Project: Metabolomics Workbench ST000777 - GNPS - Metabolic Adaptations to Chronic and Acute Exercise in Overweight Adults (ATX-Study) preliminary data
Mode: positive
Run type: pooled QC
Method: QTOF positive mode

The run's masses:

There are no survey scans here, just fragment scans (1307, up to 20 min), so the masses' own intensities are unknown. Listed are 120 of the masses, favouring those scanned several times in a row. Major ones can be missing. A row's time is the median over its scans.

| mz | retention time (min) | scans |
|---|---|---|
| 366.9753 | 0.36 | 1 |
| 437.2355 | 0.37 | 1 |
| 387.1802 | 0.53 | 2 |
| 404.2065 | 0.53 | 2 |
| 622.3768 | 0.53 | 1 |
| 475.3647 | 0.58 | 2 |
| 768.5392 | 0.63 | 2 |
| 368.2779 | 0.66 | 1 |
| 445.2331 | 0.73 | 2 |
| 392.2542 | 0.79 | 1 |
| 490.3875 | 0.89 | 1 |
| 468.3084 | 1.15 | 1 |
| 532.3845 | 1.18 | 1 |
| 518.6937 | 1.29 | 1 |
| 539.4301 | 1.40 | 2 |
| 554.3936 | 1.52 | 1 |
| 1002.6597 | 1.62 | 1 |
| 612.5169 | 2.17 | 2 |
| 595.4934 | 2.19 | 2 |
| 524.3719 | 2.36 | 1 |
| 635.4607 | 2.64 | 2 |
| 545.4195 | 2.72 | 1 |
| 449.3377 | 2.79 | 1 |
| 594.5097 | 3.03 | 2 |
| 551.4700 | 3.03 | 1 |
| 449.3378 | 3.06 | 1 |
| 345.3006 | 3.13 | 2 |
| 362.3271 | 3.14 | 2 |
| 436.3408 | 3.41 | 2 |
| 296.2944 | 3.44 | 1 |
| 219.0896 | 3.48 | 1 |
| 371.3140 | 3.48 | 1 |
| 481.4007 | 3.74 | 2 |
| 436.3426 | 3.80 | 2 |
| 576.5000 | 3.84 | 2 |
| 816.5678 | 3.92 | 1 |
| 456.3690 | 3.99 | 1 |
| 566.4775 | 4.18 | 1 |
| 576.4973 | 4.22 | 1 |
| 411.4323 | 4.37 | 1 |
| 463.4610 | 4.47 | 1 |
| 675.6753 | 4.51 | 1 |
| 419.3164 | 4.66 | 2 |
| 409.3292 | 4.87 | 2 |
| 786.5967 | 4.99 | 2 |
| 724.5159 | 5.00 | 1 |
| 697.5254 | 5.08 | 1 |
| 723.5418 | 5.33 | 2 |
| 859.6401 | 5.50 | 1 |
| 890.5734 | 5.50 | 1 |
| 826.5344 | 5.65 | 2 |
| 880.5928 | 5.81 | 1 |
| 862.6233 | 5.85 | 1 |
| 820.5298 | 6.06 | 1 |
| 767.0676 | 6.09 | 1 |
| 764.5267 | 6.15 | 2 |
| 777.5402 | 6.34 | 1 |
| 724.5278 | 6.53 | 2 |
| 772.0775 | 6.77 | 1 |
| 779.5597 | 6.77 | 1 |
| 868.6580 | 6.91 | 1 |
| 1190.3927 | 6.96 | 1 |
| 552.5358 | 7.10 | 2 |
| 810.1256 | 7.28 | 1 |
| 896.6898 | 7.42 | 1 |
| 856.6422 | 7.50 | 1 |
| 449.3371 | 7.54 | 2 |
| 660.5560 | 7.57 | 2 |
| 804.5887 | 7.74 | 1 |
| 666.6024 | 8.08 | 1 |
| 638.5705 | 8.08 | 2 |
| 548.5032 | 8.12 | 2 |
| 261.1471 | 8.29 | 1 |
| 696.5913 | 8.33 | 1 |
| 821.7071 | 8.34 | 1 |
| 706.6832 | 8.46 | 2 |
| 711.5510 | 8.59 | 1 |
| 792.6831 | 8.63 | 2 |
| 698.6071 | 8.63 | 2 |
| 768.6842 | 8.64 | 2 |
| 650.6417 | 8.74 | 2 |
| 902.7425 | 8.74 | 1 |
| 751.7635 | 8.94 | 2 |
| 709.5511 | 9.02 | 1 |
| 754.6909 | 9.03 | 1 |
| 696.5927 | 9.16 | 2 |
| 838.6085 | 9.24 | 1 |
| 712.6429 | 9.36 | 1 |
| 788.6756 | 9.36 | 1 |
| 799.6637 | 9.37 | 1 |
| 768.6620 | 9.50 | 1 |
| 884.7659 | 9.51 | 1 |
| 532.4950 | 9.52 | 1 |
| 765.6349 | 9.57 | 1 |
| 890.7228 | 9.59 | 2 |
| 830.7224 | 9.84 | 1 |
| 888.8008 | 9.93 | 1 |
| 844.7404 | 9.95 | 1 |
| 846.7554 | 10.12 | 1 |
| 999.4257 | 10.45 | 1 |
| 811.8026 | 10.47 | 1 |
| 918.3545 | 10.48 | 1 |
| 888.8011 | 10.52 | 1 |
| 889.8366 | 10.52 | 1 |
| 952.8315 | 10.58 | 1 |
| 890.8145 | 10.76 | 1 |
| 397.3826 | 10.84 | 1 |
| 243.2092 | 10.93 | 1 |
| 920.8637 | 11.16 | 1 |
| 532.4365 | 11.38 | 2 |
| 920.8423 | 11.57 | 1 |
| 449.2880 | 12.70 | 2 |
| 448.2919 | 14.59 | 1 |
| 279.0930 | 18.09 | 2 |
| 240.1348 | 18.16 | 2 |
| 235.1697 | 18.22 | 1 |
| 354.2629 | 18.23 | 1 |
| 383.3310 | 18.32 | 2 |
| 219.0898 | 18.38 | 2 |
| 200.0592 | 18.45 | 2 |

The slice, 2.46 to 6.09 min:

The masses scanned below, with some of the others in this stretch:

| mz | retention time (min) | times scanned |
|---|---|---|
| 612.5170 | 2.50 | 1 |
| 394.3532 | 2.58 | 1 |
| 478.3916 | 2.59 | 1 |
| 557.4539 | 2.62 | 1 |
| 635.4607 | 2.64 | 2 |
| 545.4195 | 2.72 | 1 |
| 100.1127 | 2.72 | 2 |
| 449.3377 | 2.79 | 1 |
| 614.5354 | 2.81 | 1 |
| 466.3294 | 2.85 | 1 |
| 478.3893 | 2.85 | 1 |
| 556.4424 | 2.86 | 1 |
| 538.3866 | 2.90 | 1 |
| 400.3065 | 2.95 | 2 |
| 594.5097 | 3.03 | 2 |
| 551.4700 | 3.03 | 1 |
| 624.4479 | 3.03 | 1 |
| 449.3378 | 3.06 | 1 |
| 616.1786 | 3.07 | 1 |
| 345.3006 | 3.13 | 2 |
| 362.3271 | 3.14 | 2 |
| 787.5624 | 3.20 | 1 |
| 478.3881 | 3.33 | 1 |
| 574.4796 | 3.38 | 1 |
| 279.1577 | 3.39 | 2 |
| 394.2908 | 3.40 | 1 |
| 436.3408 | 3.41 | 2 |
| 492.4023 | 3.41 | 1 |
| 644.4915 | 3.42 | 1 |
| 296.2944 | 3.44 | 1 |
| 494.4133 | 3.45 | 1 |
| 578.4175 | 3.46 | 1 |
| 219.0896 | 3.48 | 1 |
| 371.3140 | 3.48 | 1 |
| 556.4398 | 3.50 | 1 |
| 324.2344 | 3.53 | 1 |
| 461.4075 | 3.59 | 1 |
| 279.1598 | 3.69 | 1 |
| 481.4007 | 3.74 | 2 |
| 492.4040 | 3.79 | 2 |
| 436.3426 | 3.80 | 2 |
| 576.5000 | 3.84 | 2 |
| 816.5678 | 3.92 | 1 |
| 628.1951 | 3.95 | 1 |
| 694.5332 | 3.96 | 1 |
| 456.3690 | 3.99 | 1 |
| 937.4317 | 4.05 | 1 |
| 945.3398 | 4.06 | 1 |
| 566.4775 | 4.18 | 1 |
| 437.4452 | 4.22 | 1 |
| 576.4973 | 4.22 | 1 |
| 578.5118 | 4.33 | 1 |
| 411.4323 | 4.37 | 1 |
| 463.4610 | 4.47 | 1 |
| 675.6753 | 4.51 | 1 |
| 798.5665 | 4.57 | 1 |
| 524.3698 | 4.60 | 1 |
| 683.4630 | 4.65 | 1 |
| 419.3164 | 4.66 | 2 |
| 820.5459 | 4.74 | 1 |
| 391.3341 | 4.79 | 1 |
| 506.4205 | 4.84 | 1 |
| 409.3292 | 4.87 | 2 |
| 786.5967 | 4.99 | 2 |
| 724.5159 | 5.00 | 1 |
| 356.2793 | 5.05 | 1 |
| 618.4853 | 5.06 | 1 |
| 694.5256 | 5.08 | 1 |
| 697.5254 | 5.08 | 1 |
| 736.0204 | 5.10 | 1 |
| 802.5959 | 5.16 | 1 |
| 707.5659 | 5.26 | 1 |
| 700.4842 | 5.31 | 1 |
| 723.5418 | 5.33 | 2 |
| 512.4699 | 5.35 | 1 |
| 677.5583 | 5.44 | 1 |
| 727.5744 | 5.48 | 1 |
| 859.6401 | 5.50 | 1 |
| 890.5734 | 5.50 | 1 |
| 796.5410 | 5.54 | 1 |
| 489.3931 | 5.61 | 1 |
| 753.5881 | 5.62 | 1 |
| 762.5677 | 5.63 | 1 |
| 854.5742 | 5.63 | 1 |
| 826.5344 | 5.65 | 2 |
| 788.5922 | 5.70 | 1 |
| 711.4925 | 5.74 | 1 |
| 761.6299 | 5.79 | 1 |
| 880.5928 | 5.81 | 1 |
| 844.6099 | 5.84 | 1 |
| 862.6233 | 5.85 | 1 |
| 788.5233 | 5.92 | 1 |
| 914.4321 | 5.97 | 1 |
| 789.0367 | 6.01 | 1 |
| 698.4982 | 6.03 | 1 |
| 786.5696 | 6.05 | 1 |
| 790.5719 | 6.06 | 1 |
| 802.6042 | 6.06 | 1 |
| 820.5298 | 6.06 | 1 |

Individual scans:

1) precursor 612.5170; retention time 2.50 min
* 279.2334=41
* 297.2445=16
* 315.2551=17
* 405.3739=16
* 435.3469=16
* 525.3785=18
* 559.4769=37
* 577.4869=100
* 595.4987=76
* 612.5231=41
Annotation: C36H70NO6+; most likely C36H66O6 as [M+NH4]+. No structure assigned.

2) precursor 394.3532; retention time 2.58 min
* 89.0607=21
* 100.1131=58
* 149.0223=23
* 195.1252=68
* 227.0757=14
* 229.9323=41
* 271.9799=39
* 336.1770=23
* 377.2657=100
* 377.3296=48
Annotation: Small ions: 100.1131 C6H14N+, 89.0607 C4H9O2+. Commonly read as 89.0607 (polyethylene glycol unit), though other structures fit. Formula: undetermined. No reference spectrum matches.

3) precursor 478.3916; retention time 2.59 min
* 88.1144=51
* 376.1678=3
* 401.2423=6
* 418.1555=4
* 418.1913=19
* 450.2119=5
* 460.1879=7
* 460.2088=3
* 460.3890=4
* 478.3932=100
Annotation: Ion formula probably C29H52NO4+. A better scan would help confirm this.

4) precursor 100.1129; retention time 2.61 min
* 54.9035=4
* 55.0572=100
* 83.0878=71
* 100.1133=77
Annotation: Neutral losses: NH3 to 83.0878. The ion is C6H14N+.

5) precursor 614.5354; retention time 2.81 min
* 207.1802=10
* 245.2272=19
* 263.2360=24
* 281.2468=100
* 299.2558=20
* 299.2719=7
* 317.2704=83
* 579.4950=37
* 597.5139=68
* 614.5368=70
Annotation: Assigned ions: 597.5139 C36H69O6+, 317.2704 C18H37O4+, 281.2468 C18H33O2+, 245.2272 C18H29+. C36H72NO6+; most likely C36H68O6 as [M+NH4]+. No structure assigned.

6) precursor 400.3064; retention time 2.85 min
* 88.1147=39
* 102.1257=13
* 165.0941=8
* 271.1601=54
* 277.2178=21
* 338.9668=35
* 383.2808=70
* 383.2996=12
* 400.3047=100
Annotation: Neutral losses: NH3 to 383.2808. The ion is C22H42NO5+. A better scan would help confirm this.

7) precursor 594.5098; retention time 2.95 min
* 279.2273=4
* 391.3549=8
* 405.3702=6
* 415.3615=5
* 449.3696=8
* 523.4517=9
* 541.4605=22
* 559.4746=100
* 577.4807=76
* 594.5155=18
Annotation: Neutral losses: H2O + NH3 to 559.4746. Ion formula probably C36H68NO5+. This ion alone may not settle the call.

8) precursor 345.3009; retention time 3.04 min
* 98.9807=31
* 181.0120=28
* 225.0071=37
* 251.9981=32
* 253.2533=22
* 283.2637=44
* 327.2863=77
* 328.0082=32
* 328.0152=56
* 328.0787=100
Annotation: The ion is C20H41O4+. Some main peaks are unassigned, so the spectrum may be mixed.

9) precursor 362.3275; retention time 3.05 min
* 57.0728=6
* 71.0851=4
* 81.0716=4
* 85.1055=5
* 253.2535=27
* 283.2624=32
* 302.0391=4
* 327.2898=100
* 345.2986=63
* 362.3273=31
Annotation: Probably MG 17:0, C20H40O4, as [M+NH4]+.

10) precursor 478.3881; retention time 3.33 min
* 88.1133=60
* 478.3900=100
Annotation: Ion formula probably C29H52NO4+.

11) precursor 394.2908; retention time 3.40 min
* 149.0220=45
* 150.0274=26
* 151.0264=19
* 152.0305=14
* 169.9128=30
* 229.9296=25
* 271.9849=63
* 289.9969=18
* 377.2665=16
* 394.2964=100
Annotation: Neutral losses: NH3 to 377.2665. Formula: undetermined. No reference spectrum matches.

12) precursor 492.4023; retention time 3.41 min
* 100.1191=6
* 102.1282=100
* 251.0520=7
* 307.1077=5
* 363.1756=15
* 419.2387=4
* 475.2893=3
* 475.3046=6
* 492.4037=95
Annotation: Ion formula probably C28H55NNaO4+. This ion alone may not settle the call.

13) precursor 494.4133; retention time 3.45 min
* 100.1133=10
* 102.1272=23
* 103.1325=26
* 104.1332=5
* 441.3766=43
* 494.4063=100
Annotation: Small ions: 102.1272 C6H16N+, 100.1133 C6H14N+. Formula: undetermined. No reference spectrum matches.

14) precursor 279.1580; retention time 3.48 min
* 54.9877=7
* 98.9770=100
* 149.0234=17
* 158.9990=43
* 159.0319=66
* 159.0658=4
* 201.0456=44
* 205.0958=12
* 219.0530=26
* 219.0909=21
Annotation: Probably not a sample metabolite as such: calcium adduct ion, CaC10H27N2O4+.

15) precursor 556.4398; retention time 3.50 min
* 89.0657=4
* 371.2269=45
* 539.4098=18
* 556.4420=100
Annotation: [M+NH4]+ of C28H58O9; a weak lead is Octaethylene glycol monododecyl ether, CCCCCCCCCCCCOCCOCCOCCOCCOCCOCCOCCOCCO or something close to it. Likely class: Organooxygen compounds.
Ranked candidates for C28H58O9 [M+NH4]+: Octaethylene glycol monododecyl ether, CCCCCCCCCCCCOCCOCCOCCOCCOCCOCCOCCOCCO (0.39); other (0.61)

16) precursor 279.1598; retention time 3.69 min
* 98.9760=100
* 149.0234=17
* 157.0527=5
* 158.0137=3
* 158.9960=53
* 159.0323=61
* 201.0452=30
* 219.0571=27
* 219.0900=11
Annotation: Ion formula probably C16H23O4+. Possibly formed in the source. Some main peaks are unassigned, so the spectrum may be mixed.

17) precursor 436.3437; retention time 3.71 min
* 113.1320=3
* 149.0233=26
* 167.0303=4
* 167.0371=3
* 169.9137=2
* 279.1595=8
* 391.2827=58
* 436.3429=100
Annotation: C26H46NO4+; most likely C26H42O4 as [M+NH4]+. No structure assigned.

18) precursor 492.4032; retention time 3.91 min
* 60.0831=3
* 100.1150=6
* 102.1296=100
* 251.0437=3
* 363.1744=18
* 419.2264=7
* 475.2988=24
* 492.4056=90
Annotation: Ion formula probably C30H54NO4+. A better scan would help confirm this. Some main peaks are unassigned, so the spectrum may be mixed.

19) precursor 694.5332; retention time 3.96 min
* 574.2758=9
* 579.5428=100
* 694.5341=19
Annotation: Ion formula probably C37H77NO8P+. A better scan would help confirm this.

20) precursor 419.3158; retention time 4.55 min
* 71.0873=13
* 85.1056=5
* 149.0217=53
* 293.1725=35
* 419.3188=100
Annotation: C26H43O4+; most likely C26H42O4 as [M+H]+. No structure assigned.

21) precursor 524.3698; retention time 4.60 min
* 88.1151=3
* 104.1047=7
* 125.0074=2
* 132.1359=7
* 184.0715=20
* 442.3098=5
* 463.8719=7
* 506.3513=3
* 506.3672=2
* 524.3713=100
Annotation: The ion is C26H55NO7P+.

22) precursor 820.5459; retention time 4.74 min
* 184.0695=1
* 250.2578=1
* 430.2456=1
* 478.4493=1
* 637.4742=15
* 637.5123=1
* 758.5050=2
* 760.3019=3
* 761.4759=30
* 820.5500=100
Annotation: Neutral losses: C3H9N to 761.4759. C44H80NNaO9P+; most likely C44H80NO9P as [M+Na]+. No structure assigned. Likely class: Glycerophospholipids.

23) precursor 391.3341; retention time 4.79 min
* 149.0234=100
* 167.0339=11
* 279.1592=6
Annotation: Ranked ion formulas (unconfirmed): C22H48O3P+ 0.69. The first would be C22H47O3P as [M+H]+. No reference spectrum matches.

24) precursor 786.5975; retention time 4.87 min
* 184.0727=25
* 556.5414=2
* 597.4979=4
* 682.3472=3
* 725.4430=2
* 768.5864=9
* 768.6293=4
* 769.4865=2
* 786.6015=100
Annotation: [M+H]+ of PC 36:2, C44H84NO8P (rule-based lipid annotation).

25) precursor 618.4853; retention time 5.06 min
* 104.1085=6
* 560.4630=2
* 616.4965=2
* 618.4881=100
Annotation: Ion formula probably C34H69NO6P+.

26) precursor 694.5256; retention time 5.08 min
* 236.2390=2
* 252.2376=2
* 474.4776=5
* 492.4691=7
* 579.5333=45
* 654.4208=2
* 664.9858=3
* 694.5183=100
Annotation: Likely inorganic or metal-containing ion.

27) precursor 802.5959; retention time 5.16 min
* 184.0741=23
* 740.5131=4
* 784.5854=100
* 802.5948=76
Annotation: Neutral losses: H2O to 784.5854. A weak lead: PC 36:2;O, C44H84NO9P, [M+H]+. A better scan would help confirm this.

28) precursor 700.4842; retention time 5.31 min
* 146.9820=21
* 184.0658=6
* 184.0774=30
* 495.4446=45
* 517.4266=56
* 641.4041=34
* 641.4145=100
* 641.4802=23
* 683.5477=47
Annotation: Neutral losses: C3H9N to 641.4145. A weak lead: PC 28:0, C36H72NO8P, [M+Na]+.

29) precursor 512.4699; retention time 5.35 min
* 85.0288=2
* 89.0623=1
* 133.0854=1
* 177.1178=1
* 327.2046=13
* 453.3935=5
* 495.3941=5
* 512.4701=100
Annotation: Ion formula probably C31H62NO4+.

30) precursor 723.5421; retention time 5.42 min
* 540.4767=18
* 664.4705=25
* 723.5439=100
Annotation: Neutral losses: C3H9N to 664.4705. A weak lead: SM 34:2;O2, C39H77N2O6P, [M+Na]+.

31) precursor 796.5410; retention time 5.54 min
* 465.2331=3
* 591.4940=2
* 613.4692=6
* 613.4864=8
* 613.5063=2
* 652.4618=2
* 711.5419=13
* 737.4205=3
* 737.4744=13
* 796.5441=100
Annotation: The ion is C42H80NNaO9P+.

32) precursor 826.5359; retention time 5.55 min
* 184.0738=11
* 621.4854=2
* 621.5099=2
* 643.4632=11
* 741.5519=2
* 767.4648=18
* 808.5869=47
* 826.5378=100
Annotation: Neutral losses: C3H9N to 767.4648. The ion is C46H78NNaO8P+.

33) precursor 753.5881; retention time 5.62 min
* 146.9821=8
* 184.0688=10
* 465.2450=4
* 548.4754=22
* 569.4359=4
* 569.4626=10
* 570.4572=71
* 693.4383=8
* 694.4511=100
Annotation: Ion formula probably C43H82N2O6P+. A better scan would help confirm this.

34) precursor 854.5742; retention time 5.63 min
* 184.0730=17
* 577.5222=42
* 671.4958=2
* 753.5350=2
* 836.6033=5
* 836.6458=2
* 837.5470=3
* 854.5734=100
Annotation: Fragment formulas: 837.5470 C43H82O13P+, 577.5222 C37H69O4+, 184.0730 C5H15NO4P+. Ion formula probably C43H85NO13P+.

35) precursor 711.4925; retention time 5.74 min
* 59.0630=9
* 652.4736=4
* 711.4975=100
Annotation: Ion formula probably C42H67N2O7+. This ion alone may not settle the call.

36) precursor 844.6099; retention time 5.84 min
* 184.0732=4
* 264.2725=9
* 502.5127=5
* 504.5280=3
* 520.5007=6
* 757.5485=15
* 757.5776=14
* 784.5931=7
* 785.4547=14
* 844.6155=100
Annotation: Neutral losses: C2H4O2 to 784.5931. Ion formula probably C46H86NO12+. A better scan would help confirm this.

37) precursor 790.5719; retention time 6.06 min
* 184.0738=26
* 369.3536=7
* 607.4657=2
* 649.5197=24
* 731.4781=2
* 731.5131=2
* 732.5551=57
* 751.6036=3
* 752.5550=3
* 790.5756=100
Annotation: Ion formula probably C46H81NO7P+. A better scan would help confirm this.

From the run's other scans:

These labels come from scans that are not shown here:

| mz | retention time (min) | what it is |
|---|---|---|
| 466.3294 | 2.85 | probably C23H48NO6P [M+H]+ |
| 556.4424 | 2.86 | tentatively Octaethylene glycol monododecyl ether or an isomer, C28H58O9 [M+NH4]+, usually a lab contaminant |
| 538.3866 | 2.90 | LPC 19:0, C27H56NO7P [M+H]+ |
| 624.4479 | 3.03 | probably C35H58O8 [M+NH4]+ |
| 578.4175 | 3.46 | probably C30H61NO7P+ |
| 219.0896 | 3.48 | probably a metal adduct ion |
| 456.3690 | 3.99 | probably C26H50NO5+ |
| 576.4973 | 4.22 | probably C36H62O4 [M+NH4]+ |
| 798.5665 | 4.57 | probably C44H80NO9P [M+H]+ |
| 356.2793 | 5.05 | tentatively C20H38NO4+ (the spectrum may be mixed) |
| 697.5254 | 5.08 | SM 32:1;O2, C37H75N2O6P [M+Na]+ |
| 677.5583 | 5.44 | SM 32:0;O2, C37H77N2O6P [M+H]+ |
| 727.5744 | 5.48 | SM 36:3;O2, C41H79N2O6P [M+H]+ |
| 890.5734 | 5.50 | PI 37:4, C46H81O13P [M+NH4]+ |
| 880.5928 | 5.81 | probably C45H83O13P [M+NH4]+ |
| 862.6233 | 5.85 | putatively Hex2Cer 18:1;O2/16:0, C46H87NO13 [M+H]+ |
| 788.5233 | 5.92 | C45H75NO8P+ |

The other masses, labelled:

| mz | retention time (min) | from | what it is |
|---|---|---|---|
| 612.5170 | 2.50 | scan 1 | probably C36H66O6 [M+NH4]+ |
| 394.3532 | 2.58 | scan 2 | not assigned |
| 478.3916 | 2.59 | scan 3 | tentatively C29H52NO4+ |
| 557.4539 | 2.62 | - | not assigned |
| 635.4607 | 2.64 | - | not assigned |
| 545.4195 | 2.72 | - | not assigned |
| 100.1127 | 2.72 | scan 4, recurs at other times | probably C6H14N+ (perhaps background, or a peak's tail) |
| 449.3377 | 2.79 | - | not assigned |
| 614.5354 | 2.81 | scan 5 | probably C36H68O6 [M+NH4]+ |
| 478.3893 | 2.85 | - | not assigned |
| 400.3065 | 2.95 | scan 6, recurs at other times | probably C22H42NO5+ (perhaps background, or a peak's tail) |
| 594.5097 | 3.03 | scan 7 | tentatively C36H68NO5+ |
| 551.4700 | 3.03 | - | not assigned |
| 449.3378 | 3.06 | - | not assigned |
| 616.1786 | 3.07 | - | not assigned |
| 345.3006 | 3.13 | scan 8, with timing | probably [M+H]+ of the molecule that gives 362.3271 (likely MG 17:0) |
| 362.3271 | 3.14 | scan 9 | likely MG 17:0, C20H40O4 [M+NH4]+ |
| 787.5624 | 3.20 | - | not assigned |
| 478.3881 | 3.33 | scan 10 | tentatively C29H52NO4+ |
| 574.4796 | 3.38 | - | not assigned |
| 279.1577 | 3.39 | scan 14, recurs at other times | probably a calcium adduct ion (perhaps background, or a peak's tail) |
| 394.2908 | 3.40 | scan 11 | not assigned |
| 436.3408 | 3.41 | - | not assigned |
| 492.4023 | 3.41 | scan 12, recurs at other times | tentatively C28H55NNaO4+ (perhaps background, or a peak's tail) |
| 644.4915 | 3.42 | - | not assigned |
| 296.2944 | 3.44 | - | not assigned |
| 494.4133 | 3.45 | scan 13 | not assigned |
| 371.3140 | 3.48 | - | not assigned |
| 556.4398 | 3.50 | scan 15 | tentatively Octaethylene glycol monododecyl ether or an isomer, C28H58O9 [M+NH4]+, usually a lab contaminant |
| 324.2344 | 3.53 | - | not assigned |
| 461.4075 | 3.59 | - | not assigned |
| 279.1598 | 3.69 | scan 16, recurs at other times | tentatively C16H23O4+ (the spectrum may be mixed) (perhaps background, or a peak's tail) |
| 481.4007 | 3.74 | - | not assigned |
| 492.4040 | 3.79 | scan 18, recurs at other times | tentatively C30H54NO4+ (the spectrum may be mixed) (perhaps background, or a peak's tail) |
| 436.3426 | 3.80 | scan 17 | probably C26H42O4 [M+NH4]+ |
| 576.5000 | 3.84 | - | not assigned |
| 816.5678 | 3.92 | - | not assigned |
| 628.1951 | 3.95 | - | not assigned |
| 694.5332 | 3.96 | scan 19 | tentatively C37H77NO8P+ |
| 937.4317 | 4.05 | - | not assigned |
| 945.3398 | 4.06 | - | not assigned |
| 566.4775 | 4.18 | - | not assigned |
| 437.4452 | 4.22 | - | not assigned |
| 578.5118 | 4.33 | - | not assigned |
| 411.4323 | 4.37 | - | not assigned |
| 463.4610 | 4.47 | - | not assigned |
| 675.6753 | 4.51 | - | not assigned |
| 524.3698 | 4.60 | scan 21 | probably C26H55NO7P+ |
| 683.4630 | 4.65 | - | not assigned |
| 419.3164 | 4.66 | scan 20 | probably C26H42O4 [M+H]+ |
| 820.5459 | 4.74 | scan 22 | probably C44H80NO9P [M+Na]+ |
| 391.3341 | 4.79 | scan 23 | not assigned |
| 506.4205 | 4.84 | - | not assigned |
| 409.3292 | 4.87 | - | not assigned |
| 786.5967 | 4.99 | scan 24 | PC 36:2, C44H84NO8P [M+H]+ |
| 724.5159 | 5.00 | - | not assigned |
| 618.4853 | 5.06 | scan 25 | tentatively C34H69NO6P+ |
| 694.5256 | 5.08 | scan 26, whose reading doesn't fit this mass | not assigned |
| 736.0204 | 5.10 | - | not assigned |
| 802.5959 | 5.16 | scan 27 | tentatively PC 36:2;O, C44H84NO9P [M+H]+ |
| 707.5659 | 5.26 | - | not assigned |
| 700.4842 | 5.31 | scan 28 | tentatively PC 28:0, C36H72NO8P [M+Na]+ |
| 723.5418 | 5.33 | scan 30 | tentatively SM 34:2;O2, C39H77N2O6P [M+Na]+ |
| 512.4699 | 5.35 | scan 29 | tentatively C31H62NO4+ |
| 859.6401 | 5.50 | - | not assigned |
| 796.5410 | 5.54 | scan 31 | probably C42H80NNaO9P+ |
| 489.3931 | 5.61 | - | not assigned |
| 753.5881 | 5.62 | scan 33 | tentatively C43H82N2O6P+ |
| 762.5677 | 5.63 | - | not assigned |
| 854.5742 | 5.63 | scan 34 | tentatively C43H85NO13P+ |
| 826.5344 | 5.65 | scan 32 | probably C46H78NNaO8P+ |
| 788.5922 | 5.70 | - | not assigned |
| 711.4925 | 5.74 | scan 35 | tentatively C42H67N2O7+ |
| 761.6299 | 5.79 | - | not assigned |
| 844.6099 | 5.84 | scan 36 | tentatively C46H86NO12+ |
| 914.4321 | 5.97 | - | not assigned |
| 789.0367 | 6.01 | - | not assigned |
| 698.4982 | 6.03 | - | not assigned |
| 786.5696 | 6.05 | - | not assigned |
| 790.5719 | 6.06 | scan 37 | tentatively C46H81NO7P+ |
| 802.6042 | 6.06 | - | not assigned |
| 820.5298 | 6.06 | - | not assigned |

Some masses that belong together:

- At 3.14 min, 2 masses probably come from one molecule, likely MG 17:0 (C20H40O4): 362.3271 [M+NH4]+ and 345.3006 [M+H]+.